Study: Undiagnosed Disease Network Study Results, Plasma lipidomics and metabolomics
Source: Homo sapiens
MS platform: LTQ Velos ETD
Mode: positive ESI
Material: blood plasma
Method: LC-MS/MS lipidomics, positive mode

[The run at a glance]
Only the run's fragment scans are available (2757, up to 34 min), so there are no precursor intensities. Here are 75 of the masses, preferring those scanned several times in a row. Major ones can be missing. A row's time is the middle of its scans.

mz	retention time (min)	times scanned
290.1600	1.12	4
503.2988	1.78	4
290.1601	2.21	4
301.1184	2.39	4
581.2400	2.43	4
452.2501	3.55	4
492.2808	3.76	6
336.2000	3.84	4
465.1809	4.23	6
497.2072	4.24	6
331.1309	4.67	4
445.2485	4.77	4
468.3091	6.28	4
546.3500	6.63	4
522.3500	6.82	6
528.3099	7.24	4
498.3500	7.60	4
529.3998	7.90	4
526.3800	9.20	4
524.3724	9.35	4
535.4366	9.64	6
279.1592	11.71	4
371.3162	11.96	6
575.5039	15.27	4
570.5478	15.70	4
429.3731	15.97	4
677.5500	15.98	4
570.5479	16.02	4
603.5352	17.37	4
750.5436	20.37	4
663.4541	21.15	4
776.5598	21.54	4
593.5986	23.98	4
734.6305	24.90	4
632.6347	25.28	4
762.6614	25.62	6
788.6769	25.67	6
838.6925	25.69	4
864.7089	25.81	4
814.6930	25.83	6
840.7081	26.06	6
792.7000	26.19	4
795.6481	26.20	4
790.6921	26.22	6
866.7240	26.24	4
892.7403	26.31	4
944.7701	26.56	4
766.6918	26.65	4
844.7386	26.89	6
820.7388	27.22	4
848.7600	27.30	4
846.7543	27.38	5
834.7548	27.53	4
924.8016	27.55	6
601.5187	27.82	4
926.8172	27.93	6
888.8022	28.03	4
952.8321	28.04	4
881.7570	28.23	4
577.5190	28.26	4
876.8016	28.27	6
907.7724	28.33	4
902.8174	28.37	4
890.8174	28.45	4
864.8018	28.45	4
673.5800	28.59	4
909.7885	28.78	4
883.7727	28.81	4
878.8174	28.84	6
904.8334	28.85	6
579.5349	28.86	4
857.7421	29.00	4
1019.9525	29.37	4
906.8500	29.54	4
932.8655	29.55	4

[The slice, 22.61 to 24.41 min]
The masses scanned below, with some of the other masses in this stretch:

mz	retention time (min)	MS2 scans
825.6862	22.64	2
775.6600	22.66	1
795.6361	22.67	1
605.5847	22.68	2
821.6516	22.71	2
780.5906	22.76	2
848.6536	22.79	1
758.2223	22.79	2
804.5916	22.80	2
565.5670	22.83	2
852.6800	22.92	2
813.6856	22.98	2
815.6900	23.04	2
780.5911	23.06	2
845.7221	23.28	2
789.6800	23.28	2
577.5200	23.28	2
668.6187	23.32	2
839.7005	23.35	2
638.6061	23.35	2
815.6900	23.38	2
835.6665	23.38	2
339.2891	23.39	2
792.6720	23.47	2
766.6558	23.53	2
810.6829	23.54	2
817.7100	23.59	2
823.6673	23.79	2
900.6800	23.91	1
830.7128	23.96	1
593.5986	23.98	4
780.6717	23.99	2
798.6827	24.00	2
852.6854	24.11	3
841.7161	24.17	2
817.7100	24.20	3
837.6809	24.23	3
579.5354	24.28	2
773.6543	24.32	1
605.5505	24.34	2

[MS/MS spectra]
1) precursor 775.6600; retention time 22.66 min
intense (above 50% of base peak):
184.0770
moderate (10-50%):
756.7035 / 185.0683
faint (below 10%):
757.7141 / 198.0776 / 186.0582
Best ion formula, uncertain: C44H90N2O6P+. What was isolated is the M+2 isotope of that ion. (p = 0.50)

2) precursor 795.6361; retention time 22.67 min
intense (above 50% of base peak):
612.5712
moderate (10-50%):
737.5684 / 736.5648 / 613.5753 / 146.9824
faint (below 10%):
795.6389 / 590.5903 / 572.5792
Likely formula C44H89N2O6P ([M+Na]+, ion C44H89N2NaO6P+). (p = 0.78).
Fragment ions:
146.9824: C2H5NaO4P+
736.5648: C41H80NNaO6P+
795.6389: C44H89N2NaO6P+ precursor

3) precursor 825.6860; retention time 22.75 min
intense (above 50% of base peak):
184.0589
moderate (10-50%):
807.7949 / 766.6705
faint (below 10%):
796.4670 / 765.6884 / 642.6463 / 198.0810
The ion is C48H94N2O6P+. A better scan would help confirm this.

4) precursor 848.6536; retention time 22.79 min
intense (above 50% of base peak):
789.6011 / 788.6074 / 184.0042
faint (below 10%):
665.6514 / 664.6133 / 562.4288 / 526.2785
Lipid PC O-42:6 (C50H90NO7P, [M+H]+); chains and positions are not fixed. A better scan would help confirm this. (p = 0.92).
Fragment ions:
788.6074: C48H85O6P+•
789.6011: C47H84NO6P+•

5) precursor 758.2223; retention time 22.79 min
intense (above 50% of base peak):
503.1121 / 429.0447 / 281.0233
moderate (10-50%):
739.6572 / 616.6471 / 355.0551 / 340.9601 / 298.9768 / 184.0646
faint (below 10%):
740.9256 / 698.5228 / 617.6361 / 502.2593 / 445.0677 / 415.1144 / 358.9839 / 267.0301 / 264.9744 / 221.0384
Reads as siloxane background ion. A better scan would help confirm this. (p = 0.93)

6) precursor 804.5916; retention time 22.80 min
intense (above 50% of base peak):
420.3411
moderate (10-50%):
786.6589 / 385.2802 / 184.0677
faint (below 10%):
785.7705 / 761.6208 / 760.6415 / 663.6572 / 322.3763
The ion is C47H83NO7P+. A better scan would help confirm this. (p = 0.96)

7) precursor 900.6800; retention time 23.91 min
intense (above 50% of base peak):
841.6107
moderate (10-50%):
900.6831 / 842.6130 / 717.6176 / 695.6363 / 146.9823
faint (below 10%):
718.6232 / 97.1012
Likely formula C52H96NO7P ([M+Na]+, ion C52H96NNaO7P+). (p = 0.96). Class: Glycerophospholipids.
Fragment ions:
146.9823: C2H5NaO4P+
695.6363: C47H83O3+
841.6107: C49H87NaO7P+
900.6831: C52H96NNaO7P+ precursor

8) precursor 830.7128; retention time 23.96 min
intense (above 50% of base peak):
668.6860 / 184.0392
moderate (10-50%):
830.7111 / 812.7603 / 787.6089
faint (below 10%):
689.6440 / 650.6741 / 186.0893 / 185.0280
Best ion formula, uncertain: C47H97N3O6P+. This ion alone may not settle the call. (p = 0.54).
Fragment ions:
184.0392: C11H6NO2+
830.7111: C47H97N3O6P+ precursor

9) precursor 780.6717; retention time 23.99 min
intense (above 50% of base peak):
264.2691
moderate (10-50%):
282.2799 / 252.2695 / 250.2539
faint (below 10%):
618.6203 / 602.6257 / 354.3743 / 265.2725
Likely formula C47H91NO8 ([M+H-H2O]+, ion C47H90NO7+). (p = 0.99).
Fragment ions:
250.2539: C17H32N+
252.2695: C17H34N+
264.2691: C18H34N+
282.2799: C18H36NO+
602.6257: C41H80NO+

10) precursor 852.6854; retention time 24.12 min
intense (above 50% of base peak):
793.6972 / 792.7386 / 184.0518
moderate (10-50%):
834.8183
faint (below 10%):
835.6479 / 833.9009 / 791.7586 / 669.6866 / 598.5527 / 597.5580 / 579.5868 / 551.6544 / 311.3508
Best ion formula, uncertain: C50H95NO7P+. A better scan would help confirm this.

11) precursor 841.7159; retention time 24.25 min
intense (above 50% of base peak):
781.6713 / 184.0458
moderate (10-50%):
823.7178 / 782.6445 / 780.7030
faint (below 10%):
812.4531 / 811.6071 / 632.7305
Probably SM 44:2;O2, C49H97N2O6P, as [M+H]+. A better scan would help confirm this. (p = 0.74).
Fragment ions:
780.7030: C48H95NO4P+
782.6445: C46H89NO6P+

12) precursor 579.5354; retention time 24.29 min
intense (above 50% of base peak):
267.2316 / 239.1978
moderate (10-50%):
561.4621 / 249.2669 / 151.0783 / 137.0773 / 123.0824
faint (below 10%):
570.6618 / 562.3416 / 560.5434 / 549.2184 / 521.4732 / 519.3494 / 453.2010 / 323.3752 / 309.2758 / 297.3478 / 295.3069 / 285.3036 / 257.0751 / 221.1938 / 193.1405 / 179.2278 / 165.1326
The ion is C37H71O4+. A better scan would help confirm this.

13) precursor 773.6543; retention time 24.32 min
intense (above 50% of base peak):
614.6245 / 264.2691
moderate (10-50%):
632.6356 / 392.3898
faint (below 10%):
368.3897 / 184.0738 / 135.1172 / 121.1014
Probably PE-Cer 42:1;O2, C44H89N2O6P, as [M+H]+. (p = 0.73).
Fragment ions:
184.0738: C5H15NO4P+
264.2691: C18H34N+
392.3898: C26H50NO+
614.6245: C42H80NO+
632.6356: C42H82NO2+

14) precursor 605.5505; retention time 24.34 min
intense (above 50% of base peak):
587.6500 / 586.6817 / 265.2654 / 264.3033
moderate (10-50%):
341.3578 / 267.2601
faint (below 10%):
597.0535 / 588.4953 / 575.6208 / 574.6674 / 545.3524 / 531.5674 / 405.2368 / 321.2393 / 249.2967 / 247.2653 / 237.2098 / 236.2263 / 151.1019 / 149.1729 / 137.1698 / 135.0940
The ion is C39H73O4+. A better scan would help confirm this. Some main peaks are unassigned, so the spectrum may be mixed.

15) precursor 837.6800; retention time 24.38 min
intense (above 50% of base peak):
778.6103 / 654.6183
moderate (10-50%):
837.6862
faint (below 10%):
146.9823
Probably SM 42:1;O2, C47H95N2O6P, as [M+Na]+. (p = 0.87).
Fragment ions:
146.9823: C2H5NaO4P+
778.6103: C44H86NNaO6P+
837.6862: C47H95N2NaO6P+ precursor

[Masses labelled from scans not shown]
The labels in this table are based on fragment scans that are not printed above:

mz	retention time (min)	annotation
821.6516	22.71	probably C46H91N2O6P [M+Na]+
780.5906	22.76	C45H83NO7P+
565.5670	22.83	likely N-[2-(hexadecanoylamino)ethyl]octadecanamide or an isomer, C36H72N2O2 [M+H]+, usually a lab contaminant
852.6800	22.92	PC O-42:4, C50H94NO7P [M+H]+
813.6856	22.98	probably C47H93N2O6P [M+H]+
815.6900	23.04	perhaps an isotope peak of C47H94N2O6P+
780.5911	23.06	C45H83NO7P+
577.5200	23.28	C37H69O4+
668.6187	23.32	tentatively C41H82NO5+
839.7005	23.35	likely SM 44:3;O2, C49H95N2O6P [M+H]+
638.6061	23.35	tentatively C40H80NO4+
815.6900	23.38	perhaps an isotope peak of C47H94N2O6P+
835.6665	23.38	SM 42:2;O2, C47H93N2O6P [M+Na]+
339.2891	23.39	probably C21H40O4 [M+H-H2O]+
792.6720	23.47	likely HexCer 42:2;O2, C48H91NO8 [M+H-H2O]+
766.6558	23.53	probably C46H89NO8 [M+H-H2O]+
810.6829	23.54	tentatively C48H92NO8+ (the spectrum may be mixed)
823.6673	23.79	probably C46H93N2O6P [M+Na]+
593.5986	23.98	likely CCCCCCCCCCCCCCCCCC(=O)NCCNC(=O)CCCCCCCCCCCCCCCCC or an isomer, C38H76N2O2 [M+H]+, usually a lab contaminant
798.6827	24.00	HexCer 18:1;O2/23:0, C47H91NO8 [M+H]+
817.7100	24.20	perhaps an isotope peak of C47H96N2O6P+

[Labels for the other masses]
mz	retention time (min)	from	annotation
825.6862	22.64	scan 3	probably C48H94N2O6P+
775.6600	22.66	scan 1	perhaps an isotope peak of C44H90N2O6P+
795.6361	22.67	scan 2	probably C44H89N2O6P [M+Na]+
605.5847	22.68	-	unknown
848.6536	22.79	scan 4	likely PC O-42:6, C50H90NO7P [M+H]+
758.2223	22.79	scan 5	probably a siloxane background ion
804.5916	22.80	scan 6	probably C47H83NO7P+
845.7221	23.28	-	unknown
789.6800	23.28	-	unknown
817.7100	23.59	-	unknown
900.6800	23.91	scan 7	probably C52H96NO7P [M+Na]+
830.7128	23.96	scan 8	tentatively C47H97N3O6P+
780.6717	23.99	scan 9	probably C47H91NO8 [M+H-H2O]+
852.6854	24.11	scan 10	tentatively C50H95NO7P+
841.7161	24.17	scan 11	likely SM 44:2;O2, C49H97N2O6P [M+H]+
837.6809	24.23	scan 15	likely SM 42:1;O2, C47H95N2O6P [M+Na]+
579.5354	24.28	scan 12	probably C37H71O4+
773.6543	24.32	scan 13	likely PE-Cer 42:1;O2, C44H89N2O6P [M+H]+
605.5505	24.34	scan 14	probably C39H73O4+ (the spectrum may be mixed)